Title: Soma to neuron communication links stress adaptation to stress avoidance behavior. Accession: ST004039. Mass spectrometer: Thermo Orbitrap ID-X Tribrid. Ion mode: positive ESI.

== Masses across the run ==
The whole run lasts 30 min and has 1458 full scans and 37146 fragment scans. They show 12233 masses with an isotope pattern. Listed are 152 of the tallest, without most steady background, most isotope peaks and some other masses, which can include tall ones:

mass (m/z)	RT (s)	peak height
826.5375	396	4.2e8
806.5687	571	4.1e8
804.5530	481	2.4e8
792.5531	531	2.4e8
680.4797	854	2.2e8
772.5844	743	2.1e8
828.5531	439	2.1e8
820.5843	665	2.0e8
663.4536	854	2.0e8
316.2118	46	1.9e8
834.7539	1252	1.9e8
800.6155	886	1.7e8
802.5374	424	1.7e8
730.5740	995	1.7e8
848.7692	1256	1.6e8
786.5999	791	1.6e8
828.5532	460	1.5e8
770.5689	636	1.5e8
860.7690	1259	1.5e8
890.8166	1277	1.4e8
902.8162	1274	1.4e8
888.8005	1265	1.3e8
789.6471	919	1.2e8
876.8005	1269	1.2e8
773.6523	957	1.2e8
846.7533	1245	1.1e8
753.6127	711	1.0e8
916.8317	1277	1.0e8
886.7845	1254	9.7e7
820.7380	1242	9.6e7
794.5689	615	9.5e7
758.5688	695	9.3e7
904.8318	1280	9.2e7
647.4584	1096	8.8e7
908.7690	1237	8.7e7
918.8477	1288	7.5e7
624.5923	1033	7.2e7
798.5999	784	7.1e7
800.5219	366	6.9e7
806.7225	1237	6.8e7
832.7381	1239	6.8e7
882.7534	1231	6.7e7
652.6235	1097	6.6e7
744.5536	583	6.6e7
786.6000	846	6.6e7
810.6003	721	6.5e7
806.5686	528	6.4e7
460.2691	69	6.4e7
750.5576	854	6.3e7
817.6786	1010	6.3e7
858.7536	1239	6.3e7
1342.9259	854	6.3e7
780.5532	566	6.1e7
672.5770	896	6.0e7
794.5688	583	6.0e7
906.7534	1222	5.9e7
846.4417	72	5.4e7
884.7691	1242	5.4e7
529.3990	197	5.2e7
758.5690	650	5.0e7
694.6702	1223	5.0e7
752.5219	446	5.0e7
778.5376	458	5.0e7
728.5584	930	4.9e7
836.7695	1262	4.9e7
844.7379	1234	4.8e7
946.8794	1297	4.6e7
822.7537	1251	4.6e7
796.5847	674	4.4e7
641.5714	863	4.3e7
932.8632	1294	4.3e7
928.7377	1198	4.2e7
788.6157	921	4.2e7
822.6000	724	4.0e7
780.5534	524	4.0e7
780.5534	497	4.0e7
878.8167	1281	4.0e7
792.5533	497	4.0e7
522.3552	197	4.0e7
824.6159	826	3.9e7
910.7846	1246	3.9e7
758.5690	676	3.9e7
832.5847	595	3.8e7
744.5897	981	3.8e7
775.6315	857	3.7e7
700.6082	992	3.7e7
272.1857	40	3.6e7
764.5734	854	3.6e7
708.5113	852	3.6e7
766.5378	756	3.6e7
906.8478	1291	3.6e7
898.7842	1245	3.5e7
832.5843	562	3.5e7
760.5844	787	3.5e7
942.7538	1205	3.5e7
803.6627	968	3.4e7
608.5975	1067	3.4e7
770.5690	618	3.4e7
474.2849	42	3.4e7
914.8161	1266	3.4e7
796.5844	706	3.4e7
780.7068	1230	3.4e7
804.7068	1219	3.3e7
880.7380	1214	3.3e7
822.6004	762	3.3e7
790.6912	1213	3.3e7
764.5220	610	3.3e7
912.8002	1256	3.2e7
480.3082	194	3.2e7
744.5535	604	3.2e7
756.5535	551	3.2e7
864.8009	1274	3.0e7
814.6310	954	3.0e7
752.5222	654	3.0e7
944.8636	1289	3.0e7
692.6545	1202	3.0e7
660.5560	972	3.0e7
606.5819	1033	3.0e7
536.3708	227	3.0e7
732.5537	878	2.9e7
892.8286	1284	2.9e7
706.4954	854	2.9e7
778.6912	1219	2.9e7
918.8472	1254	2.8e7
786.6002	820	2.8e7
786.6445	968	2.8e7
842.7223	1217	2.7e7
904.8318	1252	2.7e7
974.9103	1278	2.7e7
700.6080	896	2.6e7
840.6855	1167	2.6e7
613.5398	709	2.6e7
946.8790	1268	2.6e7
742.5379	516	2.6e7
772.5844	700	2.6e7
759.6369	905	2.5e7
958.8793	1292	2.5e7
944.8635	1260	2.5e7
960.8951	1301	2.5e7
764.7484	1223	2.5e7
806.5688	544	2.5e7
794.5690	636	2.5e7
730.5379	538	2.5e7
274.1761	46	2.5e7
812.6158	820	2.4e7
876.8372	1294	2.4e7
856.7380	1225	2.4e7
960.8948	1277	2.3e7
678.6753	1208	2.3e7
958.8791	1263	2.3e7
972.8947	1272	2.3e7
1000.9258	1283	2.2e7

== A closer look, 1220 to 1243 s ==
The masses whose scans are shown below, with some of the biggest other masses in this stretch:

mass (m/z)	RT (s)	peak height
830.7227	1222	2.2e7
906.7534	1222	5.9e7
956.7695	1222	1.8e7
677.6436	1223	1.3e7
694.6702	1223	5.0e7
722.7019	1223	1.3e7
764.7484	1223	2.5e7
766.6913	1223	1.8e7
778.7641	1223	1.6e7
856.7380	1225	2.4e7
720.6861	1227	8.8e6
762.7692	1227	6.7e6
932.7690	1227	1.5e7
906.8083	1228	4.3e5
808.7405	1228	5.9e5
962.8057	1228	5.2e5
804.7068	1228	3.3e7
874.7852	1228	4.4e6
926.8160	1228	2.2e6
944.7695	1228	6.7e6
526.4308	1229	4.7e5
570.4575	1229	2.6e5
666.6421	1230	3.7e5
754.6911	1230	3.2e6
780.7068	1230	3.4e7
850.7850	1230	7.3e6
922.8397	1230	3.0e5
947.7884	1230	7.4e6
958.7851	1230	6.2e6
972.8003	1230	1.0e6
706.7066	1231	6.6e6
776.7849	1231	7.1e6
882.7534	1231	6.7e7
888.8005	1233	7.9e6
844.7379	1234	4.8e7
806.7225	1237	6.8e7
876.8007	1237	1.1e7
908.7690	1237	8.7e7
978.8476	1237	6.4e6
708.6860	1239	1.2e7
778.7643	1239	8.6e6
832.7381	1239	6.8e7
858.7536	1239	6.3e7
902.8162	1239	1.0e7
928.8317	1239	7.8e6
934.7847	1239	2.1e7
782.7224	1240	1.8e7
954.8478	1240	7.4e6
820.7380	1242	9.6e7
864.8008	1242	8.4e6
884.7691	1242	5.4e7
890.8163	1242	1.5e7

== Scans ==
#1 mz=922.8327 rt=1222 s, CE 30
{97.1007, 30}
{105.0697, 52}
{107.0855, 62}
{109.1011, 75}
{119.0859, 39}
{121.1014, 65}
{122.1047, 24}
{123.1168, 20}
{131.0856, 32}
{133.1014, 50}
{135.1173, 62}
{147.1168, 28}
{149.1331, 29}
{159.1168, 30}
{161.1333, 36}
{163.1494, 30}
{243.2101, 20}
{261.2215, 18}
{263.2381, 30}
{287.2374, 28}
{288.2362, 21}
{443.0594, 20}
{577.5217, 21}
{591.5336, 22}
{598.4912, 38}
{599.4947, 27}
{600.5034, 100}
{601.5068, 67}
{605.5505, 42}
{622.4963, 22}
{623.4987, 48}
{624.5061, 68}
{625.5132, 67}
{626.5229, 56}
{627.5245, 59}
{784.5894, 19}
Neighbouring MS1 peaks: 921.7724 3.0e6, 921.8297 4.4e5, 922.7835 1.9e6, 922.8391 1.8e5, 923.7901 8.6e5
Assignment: Fragments with one fitting formula: 159.1168 C12H15+, 147.1168 C11H15+, 131.0856 C10H11+, 123.1168 C9H15+, 121.1014 C9H13+, 109.1011 C8H13+, 107.0855 C8H11+, 105.0697 C8H9+, 97.1007 C7H13+. Formula: undetermined. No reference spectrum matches. The spectrum may be mixed.

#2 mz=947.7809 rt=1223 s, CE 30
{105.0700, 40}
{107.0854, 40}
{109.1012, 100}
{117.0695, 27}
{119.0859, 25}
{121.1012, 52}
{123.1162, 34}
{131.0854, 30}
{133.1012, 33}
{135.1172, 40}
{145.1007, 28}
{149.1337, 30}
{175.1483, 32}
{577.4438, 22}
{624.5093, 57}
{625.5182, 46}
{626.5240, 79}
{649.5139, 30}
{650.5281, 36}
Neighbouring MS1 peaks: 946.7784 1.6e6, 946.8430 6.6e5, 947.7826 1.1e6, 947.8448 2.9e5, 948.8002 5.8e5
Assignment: Ion formula C60H103N2O6+; adduct and structure open. This ion alone may not settle the call. Estimated probability 0.94.
Assigned peaks:
649.5139 C38H69N2O6+
626.5240 C41H70O4+•
625.5182 C41H69O4+
624.5093 C41H68O4+•
577.4438 C35H61O6+
175.1483 C13H19+
145.1007 C11H13+
135.1172 C10H15+
133.1012 C10H13+
131.0854 C10H11+
123.1162 C9H15+
121.1012 C9H13+
119.0859 C9H11+
117.0695 C9H9+
109.1012 C8H13+
107.0854 C8H11+
105.0700 C8H9+

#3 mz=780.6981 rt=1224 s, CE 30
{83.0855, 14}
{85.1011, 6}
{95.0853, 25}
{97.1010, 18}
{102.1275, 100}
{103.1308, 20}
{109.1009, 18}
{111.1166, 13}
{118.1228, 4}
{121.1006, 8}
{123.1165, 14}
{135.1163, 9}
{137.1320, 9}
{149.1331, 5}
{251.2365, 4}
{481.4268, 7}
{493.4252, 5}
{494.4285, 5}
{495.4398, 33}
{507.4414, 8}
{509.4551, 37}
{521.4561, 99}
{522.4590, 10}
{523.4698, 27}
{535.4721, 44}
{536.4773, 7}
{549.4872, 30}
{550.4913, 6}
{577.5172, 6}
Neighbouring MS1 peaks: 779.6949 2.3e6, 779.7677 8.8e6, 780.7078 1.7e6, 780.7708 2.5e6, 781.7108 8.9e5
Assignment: Fragments with one fitting formula: 137.1320 C10H17+, 135.1163 C10H15+, 123.1165 C9H15+, 121.1006 C9H13+, 111.1166 C8H15+, 109.1009 C8H13+, 102.1275 C6H16N+, 97.1010 C7H13+, 95.0853 C7H11+, 85.1011 C6H13+, 83.0855 C6H11+. Formula: undetermined. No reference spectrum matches.

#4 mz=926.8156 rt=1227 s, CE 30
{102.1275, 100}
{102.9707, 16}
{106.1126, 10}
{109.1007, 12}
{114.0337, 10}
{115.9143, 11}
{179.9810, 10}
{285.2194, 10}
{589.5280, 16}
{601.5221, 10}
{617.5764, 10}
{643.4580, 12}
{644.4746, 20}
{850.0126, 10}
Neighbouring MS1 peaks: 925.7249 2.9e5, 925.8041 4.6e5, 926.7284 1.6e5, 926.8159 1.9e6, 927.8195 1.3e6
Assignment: Best ion formula, uncertain: C59H108NO6+. Estimated probability 0.74.
Assigned peaks:
109.1007 C8H13+

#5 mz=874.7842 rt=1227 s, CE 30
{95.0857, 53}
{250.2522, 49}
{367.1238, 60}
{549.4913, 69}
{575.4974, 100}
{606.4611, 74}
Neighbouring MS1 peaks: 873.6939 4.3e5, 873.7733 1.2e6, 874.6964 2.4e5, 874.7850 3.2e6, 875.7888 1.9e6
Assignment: Best ion formula, uncertain: C55H104NO6+.

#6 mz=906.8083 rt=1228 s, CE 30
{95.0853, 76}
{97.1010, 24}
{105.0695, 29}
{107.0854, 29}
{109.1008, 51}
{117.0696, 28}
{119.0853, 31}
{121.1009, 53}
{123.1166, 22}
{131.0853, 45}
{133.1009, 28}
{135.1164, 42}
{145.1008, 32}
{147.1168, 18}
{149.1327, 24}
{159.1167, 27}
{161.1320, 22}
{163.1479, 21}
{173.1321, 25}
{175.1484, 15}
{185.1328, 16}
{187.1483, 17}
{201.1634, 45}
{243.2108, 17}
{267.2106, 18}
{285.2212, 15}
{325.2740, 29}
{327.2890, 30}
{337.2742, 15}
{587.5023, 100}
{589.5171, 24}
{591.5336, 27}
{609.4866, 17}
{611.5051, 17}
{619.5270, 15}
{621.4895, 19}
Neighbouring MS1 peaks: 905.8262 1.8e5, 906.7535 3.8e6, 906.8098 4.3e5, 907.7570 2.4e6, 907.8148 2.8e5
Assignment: Fragments with one fitting formula: 173.1321 C13H17+, 163.1479 C12H19+, 161.1320 C12H17+, 159.1167 C12H15+, 147.1168 C11H15+, 145.1008 C11H13+, 135.1164 C10H15+, 133.1009 C10H13+, 131.0853 C10H11+, 123.1166 C9H15+, 121.1009 C9H13+, 119.0853 C9H11+, 117.0696 C9H9+, 109.1008 C8H13+, 107.0854 C8H11+, 105.0695 C8H9+, 97.1010 C7H13+, 95.0853 C7H11+. Formula: undetermined. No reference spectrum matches. The spectrum may be mixed.

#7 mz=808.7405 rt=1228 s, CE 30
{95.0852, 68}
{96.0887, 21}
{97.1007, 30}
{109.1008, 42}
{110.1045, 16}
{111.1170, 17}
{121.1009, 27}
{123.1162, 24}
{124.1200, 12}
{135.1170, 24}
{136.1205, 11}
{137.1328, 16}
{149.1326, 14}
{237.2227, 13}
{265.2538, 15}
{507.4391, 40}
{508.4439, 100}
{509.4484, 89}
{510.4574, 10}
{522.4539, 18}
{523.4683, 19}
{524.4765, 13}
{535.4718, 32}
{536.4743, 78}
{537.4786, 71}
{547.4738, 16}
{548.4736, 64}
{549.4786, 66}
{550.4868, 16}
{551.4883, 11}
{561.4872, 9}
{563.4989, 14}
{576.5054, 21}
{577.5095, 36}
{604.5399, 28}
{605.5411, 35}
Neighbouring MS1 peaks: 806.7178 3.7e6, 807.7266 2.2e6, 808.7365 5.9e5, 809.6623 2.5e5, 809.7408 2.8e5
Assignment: Lipid: TG 47:1 (C50H94O6, [M+NH4]+).
Assigned peaks:
604.5399 C39H72O4+•
535.4718 C34H63O4+
507.4391 C32H59O4+
149.1326 C11H17+
137.1328 C10H17+
135.1170 C10H15+
123.1162 C9H15+
121.1009 C9H13+
111.1170 C8H15+
109.1008 C8H13+
97.1007 C7H13+
95.0852 C7H11+

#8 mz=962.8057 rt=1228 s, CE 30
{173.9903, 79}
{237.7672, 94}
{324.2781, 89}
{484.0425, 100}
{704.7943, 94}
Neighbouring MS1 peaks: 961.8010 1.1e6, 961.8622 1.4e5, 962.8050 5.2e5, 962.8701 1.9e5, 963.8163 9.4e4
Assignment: Best ion formula, uncertain: C62H106NO6+. The selected precursor is its M+2 isotope peak.

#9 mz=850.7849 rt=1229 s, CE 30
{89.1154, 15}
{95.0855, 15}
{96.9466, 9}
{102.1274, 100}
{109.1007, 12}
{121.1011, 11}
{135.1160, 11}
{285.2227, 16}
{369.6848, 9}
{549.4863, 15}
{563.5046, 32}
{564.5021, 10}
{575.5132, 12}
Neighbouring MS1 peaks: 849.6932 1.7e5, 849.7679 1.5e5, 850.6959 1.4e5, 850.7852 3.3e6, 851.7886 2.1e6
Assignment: Best ion formula, uncertain: C53H104NO6+. Estimated probability 0.89.
Assigned peaks:
549.4863 C35H65O4+
135.1160 C10H15+
121.1011 C9H13+
109.1007 C8H13+
95.0855 C7H11+

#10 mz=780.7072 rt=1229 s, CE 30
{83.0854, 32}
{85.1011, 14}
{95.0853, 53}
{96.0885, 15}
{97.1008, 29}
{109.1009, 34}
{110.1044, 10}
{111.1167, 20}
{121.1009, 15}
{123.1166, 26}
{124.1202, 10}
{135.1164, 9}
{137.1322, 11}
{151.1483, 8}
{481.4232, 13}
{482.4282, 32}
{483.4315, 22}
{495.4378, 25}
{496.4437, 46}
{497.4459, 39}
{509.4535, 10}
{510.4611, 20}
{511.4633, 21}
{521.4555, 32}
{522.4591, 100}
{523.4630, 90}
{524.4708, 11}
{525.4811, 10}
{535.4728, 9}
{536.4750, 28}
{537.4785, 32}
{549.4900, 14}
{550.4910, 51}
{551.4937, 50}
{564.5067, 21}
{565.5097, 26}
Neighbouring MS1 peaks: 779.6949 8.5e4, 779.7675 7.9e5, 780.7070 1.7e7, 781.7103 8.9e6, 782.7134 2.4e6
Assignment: [M+NH4]+ of TG 45:1, C48H90O6 (rule-based lipid annotation).
Assigned peaks:
521.4555 C33H61O4+
481.4232 C30H57O4+
151.1483 C11H19+
137.1322 C10H17+
135.1164 C10H15+
123.1166 C9H15+
121.1009 C9H13+
111.1167 C8H15+
109.1009 C8H13+
97.1008 C7H13+
95.0853 C7H11+
85.1011 C6H13+
83.0854 C6H11+

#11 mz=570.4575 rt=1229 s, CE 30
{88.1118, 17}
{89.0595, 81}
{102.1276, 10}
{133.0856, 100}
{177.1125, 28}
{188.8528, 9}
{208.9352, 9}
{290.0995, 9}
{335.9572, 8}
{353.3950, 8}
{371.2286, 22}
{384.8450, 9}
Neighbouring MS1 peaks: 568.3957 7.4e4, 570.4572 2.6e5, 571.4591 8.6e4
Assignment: C29H64NO9+; most likely C29H60O9 as [M+NH4]+. No structure assigned. Estimated probability 0.92.
Assigned peaks:
177.1125 C8H17O4+
133.0856 C6H13O3+
89.0595 C4H9O2+
Possible structures for C29H60O9 [M+NH4]+ (probability):
CCCCCCCCCCCC(C)OCCOCCOCCOCCOCCOCCOCCOCCO (0.26)
CCCCCCCCCCCCCOCCOCCOCCOCCOCCOCCOCCOCCO (0.14)
CCCCCCCCCCC(CC)OCCOCCOCCOCCOCCOCCOCCOCCO (in silico) (0.04)
CCCCCCC(CCCCCC)OCCOCCOCCOCCOCCOCCOCCOCCO (in silico) (0.03)
something else (0.53)

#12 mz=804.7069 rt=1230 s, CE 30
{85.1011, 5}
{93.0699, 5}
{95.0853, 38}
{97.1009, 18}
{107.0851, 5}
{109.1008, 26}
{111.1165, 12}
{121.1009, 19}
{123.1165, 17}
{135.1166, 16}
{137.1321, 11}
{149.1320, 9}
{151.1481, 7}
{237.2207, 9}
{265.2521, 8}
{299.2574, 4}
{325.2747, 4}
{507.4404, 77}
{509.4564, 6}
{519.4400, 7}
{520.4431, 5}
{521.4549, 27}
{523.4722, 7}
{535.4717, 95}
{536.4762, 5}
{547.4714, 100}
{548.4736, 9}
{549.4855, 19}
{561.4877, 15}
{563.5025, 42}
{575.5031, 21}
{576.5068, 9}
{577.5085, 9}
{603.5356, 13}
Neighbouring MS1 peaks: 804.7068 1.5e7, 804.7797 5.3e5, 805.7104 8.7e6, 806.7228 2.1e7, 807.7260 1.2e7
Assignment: Lipid: TG 47:3 (C50H90O6, [M+NH4]+).
Assigned peaks:
575.5031 C37H67O4+
563.5025 C36H67O4+
561.4877 C36H65O4+
549.4855 C35H65O4+
547.4714 C35H63O4+
535.4717 C34H63O4+
523.4722 C33H63O4+
521.4549 C33H61O4+
519.4400 C33H59O4+
509.4564 C32H61O4+
507.4404 C32H59O4+
299.2574 C18H35O3+
265.2521 C18H33O+
237.2207 C16H29O+
151.1481 C11H19+
149.1320 C11H17+
137.1321 C10H17+
135.1166 C10H15+
123.1165 C9H15+
121.1009 C9H13+
111.1165 C8H15+
109.1008 C8H13+
107.0851 C8H11+
97.1009 C7H13+
95.0853 C7H11+
93.0699 C7H9+
85.1011 C6H13+

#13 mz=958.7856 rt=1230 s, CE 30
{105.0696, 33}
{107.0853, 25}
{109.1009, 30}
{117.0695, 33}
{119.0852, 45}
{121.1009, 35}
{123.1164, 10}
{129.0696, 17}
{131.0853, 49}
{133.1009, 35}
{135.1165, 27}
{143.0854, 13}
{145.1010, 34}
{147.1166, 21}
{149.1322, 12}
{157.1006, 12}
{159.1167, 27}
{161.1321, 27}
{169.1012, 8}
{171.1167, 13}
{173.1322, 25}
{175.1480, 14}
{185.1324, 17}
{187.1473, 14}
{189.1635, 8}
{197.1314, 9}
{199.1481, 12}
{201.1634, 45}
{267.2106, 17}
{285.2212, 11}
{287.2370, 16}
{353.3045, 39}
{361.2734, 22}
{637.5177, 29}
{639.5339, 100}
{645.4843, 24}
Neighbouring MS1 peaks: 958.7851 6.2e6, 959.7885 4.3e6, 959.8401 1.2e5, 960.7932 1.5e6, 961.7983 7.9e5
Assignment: Level 3: TG 59:10 | C62H100O6 | [M+NH4]+.
Assigned peaks:
639.5339 C42H71O4+
637.5177 C42H69O4+
361.2734 C23H37O3+
353.3045 C22H41O3+
287.2370 C20H31O+
285.2212 C20H29O+
267.2106 C20H27+
201.1634 C15H21+
199.1481 C15H19+
197.1314 C15H17+
189.1635 C14H21+
187.1473 C14H19+
185.1324 C14H17+
175.1480 C13H19+
173.1322 C13H17+
171.1167 C13H15+
169.1012 C13H13+
161.1321 C12H17+
159.1167 C12H15+
157.1006 C12H13+
149.1322 C11H17+
147.1166 C11H15+
145.1010 C11H13+
143.0854 C11H11+
135.1165 C10H15+
133.1009 C10H13+
131.0853 C10H11+
129.0696 C10H9+
123.1164 C9H15+
121.1009 C9H13+
119.0852 C9H11+
117.0695 C9H9+
109.1009 C8H13+
107.0853 C8H11+
105.0696 C8H9+

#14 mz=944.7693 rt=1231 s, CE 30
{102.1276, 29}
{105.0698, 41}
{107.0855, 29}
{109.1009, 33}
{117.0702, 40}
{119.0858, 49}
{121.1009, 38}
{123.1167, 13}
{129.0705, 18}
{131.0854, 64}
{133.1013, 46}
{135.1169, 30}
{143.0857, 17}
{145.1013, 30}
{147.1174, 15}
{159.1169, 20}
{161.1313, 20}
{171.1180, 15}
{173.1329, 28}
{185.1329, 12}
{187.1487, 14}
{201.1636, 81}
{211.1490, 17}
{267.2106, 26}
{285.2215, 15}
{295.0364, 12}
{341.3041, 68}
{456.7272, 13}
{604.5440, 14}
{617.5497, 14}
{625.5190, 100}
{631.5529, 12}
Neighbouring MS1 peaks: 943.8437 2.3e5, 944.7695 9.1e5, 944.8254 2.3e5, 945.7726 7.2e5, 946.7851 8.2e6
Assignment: Ion formula C61H102NO6+; adduct and structure open. Estimated probability 1.00.
Assigned peaks:
631.5529 C40H73NO4+•
625.5190 C41H69O4+
617.5497 C40H73O4+
604.5440 C42H70NO+
341.3041 C21H41O3+
285.2215 C20H29O+
267.2106 C20H27+
201.1636 C15H21+
187.1487 C14H19+
185.1329 C14H17+
173.1329 C13H17+
161.1313 C12H17+
159.1169 C12H15+
147.1174 C11H15+
145.1013 C11H13+
143.0857 C11H11+
135.1169 C10H15+
133.1013 C10H13+
131.0854 C10H11+
129.0705 C10H9+
123.1167 C9H15+
121.1009 C9H13+
119.0858 C9H11+
117.0702 C9H9+
109.1009 C8H13+
107.0855 C8H11+
105.0698 C8H9+

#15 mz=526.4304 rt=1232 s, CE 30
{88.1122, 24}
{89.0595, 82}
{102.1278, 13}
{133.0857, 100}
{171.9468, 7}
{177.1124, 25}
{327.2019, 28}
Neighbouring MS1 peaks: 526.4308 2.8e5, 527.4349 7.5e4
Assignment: Ion formula C27H60NO8+; adduct and structure open. Estimated probability 0.99.

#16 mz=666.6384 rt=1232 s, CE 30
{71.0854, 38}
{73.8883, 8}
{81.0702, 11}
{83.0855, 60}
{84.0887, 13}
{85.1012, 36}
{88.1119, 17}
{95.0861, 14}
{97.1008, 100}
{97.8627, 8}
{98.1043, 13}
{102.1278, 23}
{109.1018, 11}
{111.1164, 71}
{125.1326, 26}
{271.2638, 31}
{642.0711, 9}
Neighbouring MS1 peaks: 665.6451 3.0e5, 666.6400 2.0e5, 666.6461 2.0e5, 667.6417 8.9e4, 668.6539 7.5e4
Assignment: Ion formula C42H84NO4+; adduct and structure open. Estimated probability 0.99.
Assigned peaks:
125.1326 C9H17+
111.1164 C8H15+
109.1018 C8H13+
97.1008 C7H13+
95.0861 C7H11+
85.1012 C6H13+
83.0855 C6H11+
81.0702 C6H9+
71.0854 C5H11+

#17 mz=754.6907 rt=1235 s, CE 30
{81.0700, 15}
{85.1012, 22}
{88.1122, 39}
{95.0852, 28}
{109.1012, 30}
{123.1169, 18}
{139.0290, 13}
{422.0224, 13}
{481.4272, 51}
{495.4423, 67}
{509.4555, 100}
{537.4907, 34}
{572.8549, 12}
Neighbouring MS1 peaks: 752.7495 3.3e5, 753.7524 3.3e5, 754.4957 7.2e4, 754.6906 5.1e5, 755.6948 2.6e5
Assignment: Ion formula C46H92NO6+; adduct and structure open. Estimated probability 1.00.
Assigned peaks:
509.4555 C32H61O4+
123.1169 C9H15+
109.1012 C8H13+
95.0852 C7H11+
85.1012 C6H13+
81.0700 C6H9+

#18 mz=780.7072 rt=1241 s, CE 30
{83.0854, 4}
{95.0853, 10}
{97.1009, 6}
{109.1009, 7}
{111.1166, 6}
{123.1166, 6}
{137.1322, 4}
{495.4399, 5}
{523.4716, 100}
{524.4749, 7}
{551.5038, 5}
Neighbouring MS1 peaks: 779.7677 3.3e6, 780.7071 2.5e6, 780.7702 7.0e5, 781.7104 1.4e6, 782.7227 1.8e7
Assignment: Best ion formula, uncertain: C48H94NO6+.
Assigned peaks:
551.5038 C35H67O4+
523.4716 C33H63O4+
495.4399 C31H59O4+
137.1322 C10H17+
123.1166 C9H15+
111.1166 C8H15+
109.1009 C8H13+
97.1009 C7H13+
95.0853 C7H11+
83.0854 C6H11+

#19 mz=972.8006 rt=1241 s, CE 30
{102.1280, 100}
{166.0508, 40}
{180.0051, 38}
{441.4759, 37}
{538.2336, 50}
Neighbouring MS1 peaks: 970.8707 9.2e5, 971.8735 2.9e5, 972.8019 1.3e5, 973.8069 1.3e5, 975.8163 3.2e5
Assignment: Best ion formula, uncertain: C63H106NO6+. Estimated probability 0.64.

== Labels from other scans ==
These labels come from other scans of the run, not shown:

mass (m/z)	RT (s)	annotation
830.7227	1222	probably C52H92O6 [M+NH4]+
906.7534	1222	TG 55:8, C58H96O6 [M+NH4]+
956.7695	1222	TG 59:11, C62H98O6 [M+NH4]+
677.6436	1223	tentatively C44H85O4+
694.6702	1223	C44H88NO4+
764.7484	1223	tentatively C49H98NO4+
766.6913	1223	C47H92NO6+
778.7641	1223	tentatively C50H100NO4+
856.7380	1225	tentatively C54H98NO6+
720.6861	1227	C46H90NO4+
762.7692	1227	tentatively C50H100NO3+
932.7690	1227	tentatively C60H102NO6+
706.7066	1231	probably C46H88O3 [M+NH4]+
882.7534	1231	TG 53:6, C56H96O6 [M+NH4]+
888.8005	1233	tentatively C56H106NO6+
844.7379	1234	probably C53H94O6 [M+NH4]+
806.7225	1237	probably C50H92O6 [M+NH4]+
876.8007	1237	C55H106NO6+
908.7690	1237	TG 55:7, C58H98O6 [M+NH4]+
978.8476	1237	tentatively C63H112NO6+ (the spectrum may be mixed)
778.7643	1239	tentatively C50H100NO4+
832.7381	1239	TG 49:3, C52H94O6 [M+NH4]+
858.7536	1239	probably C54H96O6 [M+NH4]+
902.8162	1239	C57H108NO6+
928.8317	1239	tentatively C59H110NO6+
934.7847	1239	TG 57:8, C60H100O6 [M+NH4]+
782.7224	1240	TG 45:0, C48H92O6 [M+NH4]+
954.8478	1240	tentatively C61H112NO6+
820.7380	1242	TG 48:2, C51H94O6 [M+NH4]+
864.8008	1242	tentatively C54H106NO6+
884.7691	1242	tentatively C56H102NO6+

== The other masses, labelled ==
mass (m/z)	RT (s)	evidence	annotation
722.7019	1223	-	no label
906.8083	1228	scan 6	no label
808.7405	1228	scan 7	TG 47:1, C50H94O6 [M+NH4]+
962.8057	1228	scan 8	perhaps an isotope peak of C62H106NO6+
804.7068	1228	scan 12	TG 47:3, C50H90O6 [M+NH4]+
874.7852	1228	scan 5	tentatively C55H104NO6+
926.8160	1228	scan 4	tentatively C59H108NO6+
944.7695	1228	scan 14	C61H102NO6+
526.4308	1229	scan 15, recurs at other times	C27H60NO8+ (perhaps background, or a peak's tail)
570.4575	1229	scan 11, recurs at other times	probably C29H60O9 [M+NH4]+ (perhaps background, or a peak's tail)
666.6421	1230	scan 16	C42H84NO4+
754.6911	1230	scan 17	C46H92NO6+
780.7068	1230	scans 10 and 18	TG 45:1, C48H90O6 [M+NH4]+
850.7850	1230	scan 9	tentatively C53H104NO6+
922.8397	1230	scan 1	no label
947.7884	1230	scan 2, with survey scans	probably an isotope peak of 946.7850, and not the ion that its scan alone suggests
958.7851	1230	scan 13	TG 59:10, C62H100O6 [M+NH4]+
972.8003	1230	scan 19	tentatively C63H106NO6+
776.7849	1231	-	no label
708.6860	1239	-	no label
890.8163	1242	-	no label